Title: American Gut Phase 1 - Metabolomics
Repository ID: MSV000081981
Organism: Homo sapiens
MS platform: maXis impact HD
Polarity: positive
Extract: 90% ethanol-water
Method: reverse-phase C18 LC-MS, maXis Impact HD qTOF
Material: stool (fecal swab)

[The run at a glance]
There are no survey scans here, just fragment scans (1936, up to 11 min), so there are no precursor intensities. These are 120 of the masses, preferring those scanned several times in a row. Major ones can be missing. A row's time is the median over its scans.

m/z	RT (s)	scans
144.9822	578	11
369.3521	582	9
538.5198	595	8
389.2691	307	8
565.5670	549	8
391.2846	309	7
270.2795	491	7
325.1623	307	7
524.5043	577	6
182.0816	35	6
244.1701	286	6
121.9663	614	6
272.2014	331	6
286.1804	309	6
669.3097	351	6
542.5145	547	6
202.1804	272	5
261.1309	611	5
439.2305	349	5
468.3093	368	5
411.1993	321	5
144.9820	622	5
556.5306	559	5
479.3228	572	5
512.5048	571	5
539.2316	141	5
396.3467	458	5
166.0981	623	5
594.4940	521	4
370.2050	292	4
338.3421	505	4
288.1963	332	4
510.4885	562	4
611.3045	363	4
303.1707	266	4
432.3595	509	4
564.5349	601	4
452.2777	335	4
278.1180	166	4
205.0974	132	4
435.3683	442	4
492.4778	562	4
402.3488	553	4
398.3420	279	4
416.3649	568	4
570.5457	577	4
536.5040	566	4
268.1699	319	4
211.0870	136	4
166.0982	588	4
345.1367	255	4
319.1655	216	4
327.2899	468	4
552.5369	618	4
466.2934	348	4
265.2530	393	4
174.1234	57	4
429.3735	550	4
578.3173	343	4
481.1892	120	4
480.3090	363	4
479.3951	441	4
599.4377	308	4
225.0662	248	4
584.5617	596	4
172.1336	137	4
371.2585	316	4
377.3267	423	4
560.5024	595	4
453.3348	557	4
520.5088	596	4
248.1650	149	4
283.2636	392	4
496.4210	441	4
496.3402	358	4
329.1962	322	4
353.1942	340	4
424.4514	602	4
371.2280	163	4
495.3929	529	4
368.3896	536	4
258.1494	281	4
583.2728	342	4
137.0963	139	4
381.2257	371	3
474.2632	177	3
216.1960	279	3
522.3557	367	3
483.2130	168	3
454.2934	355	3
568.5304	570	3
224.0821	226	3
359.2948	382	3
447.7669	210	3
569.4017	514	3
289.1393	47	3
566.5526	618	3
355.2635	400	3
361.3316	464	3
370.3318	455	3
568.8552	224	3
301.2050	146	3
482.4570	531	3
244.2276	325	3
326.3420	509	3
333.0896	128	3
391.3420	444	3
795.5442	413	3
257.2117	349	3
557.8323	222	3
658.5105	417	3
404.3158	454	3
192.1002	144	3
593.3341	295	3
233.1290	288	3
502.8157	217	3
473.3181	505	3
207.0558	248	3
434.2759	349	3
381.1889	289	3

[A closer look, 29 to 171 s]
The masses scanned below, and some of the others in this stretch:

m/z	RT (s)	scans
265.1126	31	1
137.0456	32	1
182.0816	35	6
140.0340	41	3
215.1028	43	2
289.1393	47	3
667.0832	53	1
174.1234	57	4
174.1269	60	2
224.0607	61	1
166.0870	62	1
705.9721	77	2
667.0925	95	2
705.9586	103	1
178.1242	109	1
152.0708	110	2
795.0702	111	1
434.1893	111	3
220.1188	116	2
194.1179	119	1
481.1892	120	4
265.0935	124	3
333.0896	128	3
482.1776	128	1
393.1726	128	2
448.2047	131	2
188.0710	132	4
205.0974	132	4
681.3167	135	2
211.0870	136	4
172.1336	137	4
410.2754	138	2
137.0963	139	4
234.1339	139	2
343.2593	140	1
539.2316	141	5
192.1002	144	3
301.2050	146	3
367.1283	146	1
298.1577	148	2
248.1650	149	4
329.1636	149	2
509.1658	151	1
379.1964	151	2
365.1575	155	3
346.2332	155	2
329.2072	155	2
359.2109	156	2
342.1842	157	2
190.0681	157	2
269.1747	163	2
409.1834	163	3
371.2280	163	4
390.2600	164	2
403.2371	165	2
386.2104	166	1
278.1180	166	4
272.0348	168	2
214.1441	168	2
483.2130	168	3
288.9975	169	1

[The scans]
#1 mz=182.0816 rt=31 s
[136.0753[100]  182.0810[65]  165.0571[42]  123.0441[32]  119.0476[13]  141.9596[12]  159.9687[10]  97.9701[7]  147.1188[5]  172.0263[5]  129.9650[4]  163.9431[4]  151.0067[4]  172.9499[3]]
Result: Likely Tyrosine, NC(Cc1ccc(O)cc1)C(=O)O (C9H11NO3, [M+H]+). Confidence 0.87. Class: Carboxylic acids and derivatives. A better scan would help confirm this.
Candidates for C9H11NO3 [M+H]+, with the chance of each:
- Tyrosine, NC(Cc1ccc(O)cc1)C(=O)O 0.87
- other 0.13
Peak formulas, by exact mass:
- 123.0441 C7H7O2+
- 136.0753 C8H10NO+ tyrosine immonium
- 182.0810 precursor

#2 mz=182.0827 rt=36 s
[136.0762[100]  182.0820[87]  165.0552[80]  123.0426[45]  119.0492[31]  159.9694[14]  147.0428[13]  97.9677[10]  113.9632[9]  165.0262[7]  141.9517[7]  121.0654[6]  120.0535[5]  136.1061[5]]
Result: Neutral losses: NH3 to 165.0552, CH2O2 to 136.0762. Small ions: 136.0762 C8H10NO+, 121.0654 C8H9O+.

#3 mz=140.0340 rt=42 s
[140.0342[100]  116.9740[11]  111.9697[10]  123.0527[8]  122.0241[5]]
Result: Tentative composition C6H6NO3+.

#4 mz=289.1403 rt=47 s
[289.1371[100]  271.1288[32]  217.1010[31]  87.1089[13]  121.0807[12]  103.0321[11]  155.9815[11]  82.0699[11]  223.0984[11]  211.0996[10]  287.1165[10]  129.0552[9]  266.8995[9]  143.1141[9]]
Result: Neutral losses: H2O to 271.1288. Small ions: 129.0552 C6H9O3+.

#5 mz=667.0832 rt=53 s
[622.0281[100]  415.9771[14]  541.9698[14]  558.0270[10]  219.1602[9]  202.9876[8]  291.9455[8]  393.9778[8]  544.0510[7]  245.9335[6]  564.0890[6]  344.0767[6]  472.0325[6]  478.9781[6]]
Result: Tentative composition C26H24BrN10O5S+. Confidence 0.57.
Peak formulas, by exact mass:
- 202.9876 C4H3N4O4S+
- 245.9335 C6H5BrN3OS+
- 393.9778 C13H9BrN5O5+
- 472.0325 C21H19BrN3O3S+
- 544.0510 C20H19BrN9O3S+
- 558.0270 C23H13BrN9O4+
- 622.0281 C24H17BrN9O5S+

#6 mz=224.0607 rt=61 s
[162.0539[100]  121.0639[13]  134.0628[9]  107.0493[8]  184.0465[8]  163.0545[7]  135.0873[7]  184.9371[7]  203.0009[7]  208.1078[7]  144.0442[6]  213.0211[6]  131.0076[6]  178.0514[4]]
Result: No confident match or formula.

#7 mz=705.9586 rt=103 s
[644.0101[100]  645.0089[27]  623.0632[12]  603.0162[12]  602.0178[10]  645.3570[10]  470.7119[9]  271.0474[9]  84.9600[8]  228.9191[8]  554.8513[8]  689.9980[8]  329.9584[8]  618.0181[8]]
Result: Formula C14H16FN7O19P2 ([M+K]+), rings plus double bonds: 11. No structure assigned.

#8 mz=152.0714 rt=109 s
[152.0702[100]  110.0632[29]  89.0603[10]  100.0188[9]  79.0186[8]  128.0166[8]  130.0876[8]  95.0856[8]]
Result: Likely formula C8H9NO2 ([M+H]+, ion C8H10NO2+).

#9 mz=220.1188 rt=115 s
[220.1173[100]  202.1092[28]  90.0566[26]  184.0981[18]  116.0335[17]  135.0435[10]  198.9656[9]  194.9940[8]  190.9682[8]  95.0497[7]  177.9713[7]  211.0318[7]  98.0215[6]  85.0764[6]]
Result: Tentative composition C9H18NO5+.

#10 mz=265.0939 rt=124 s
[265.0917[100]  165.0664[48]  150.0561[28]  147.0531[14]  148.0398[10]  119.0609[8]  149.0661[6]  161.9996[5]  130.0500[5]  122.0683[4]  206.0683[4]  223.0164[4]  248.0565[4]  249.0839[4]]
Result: Small ions: 130.0500 C5H8NO3+, 119.0609 C7H7N2+.

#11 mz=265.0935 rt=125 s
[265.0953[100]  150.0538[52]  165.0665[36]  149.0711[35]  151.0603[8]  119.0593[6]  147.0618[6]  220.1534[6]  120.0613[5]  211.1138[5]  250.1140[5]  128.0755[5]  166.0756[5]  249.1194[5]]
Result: Small ions: 151.0603 C5H11O5+. Tentative formulas, best first: C11H13N4O4+ 0.08.

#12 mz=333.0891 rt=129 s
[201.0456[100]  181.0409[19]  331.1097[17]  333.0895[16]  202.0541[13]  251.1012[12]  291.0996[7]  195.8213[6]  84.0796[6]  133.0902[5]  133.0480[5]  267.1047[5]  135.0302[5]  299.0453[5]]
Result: Neutral losses: C5H8O4 to 201.0456.

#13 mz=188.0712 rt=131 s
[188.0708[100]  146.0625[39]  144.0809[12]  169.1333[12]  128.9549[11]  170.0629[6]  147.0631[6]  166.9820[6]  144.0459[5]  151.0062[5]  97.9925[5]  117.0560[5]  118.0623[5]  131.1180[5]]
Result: Ion formula C11H10NO2+; adduct and structure open.

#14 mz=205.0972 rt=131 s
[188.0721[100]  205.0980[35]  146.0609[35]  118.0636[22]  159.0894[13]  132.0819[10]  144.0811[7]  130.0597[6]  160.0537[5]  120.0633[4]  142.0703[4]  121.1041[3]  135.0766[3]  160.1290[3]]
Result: Ion formula C11H13N2O2+; adduct and structure open. A better scan would help confirm this.

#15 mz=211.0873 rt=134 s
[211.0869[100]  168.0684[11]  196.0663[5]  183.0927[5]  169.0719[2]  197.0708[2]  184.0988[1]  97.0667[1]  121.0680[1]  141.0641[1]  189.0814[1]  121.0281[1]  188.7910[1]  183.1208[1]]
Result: Likely formula C13H10N2O ([M+H]+, ion C13H11N2O+). A better scan would help confirm this. Confidence 0.85.
Candidates, with the chance of each:
- Pyocyanin, C[n+]1c2ccccc2nc2c([O-])cccc21 as [M+H]+ 0.30
- C[n+]1c2ccccc2nc2cc(O)ccc21 as [M]+ 0.08
- other 0.62
Peak formulas, by exact mass:
- 168.0684 C11H8N2+•
- 183.0927 C12H11N2+
- 211.0869 precursor

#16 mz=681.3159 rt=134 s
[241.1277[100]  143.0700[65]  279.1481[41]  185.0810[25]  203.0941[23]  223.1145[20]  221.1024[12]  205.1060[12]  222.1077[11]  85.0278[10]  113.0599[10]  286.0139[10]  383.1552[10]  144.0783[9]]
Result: Small ions: 113.0599 C6H9O2+, 85.0278 C4H5O2+.

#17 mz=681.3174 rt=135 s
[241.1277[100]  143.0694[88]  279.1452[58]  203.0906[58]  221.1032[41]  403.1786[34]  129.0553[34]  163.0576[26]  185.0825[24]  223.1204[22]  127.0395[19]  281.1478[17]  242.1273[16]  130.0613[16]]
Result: Small ions: 129.0553 C6H9O3+, 127.0395 C6H7O3+.

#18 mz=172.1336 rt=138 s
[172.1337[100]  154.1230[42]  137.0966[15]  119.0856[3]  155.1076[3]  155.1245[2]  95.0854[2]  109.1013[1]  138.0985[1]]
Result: Level 2: gabapentin | C9H17NO2 | [M+H]+ | NCC1(CC(=O)O)CCCCC1 Stereochemistry is not determined.
Peak formulas, by exact mass:
- 95.0854 C7H11+
- 109.1013 C8H13+
- 119.0856 C9H11+
- 137.0966 C9H13O+
- 154.1230 C9H16NO+
- 155.1076 C9H15O2+
- 172.1337 precursor

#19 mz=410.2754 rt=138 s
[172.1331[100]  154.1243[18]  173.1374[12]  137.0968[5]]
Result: Small ions: 172.1331 C9H18NO2+. Tentative formulas, best first: C19H40NO8+ 0.44.

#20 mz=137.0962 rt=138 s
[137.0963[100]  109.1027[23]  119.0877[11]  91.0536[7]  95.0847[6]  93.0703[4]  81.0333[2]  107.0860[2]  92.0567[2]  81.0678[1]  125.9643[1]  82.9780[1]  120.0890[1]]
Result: Ion formula C9H13O+; adduct and structure open. A better scan would help confirm this.

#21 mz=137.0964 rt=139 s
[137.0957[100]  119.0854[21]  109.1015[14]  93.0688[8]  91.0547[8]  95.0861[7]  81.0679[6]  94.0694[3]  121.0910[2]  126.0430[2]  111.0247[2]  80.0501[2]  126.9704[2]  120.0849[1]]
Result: Ion formula C9H13O+; adduct and structure open. A better scan would help confirm this. Confidence 0.98.
Peak formulas, by exact mass:
- 91.0547 C7H7+
- 95.0861 C7H11+
- 109.1015 C8H13+
- 119.0854 C9H11+
- 137.0957 precursor

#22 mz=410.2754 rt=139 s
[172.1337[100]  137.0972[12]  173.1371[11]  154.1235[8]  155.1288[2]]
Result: Small ions: 172.1337 C9H18NO2+. Tentative formulas, best first: C19H40NO8+ 0.47.

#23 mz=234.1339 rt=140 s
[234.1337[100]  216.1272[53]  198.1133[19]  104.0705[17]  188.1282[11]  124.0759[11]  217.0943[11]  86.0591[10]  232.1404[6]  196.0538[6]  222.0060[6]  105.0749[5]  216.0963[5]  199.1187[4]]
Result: Likely formula C10H19NO5 ([M+H]+, ion C10H20NO5+).

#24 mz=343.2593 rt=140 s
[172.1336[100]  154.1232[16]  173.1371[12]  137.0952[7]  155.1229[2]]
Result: Elutes with scan 18, and together they fit one molecule, C9H17NO2, as [M+H]+ there and [2M+H]+ here. The ion is then C18H35N2O4+.
Peak formulas, by exact mass:
- 154.1232 C9H16NO+
- 172.1336 C9H18NO2+

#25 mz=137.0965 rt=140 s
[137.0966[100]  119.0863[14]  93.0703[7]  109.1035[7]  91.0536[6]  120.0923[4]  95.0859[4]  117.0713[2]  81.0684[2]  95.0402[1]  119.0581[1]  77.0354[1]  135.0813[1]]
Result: Ion formula C9H13O+; adduct and structure open. Possibly formed in the source. Confidence 1.00.
Peak formulas, by exact mass:
- 91.0536 C7H7+
- 93.0703 C7H9+
- 95.0859 C7H11+
- 119.0863 C9H11+
- 137.0966 precursor

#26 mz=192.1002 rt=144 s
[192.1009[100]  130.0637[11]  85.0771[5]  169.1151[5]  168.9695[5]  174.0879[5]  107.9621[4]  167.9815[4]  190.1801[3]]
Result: Tentative composition C9H15NNaO2+. Another ion of the same compound would help confirm this.

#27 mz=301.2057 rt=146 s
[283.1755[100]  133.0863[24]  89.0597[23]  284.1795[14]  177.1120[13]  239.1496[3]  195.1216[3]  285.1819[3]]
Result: Small ions: 89.0597 C4H9O2+.

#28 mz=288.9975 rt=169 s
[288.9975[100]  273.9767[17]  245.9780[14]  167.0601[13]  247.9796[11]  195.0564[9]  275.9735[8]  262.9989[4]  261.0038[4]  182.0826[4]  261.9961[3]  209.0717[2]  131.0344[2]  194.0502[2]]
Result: Likely formula C13H9BrN2O ([M+H]+, ion C13H10BrN2O+).

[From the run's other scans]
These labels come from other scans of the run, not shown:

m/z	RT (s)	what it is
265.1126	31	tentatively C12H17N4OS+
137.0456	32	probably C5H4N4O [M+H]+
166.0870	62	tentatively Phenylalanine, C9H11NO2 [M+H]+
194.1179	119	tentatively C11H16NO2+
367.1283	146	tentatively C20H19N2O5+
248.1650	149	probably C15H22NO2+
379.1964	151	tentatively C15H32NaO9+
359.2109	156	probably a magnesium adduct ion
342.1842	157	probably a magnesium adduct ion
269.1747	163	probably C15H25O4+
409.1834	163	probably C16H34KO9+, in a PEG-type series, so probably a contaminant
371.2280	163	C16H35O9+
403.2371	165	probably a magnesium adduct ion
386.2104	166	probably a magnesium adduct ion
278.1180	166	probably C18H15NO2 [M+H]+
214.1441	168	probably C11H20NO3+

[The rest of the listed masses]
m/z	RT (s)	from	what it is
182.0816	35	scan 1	likely Tyrosine, C9H11NO3 [M+H]+
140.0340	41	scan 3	tentatively C6H6NO3+
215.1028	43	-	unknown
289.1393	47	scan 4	unknown
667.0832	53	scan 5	tentatively C26H24BrN10O5S+
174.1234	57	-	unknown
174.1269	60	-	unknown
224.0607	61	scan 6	unknown
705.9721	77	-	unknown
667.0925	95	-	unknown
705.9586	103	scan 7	probably C14H16FN7O19P2 [M+K]+
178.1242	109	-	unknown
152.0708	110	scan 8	probably C8H9NO2 [M+H]+
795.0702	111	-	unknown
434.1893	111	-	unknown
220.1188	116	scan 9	tentatively C9H18NO5+
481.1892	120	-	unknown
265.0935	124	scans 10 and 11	unknown
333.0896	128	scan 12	unknown
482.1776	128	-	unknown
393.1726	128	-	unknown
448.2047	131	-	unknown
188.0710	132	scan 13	probably C11H10NO2+
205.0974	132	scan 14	probably C11H13N2O2+
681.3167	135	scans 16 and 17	unknown
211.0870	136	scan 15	probably C13H10N2O [M+H]+
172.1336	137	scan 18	putatively gabapentin, C9H17NO2 [M+H]+
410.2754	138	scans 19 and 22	unknown
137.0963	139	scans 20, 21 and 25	probably C9H13O+
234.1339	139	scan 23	probably C10H19NO5 [M+H]+
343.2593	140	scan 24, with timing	probably [2M+H]+ of the molecule that gives 172.1336 (putatively gabapentin)
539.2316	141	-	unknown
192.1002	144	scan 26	tentatively C9H15NNaO2+
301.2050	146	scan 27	unknown
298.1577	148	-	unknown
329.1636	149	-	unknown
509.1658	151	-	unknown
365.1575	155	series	probably an ethoxylated polymer, one of a series with steps of C2H4O
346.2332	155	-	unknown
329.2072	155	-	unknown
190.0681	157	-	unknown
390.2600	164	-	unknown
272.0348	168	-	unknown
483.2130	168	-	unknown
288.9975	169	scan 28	probably C13H9BrN2O [M+H]+

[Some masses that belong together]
- At 137 s, 2 masses probably come from one molecule, putatively gabapentin (C9H17NO2): 172.1336 [M+H]+ and 343.2593 [2M+H]+.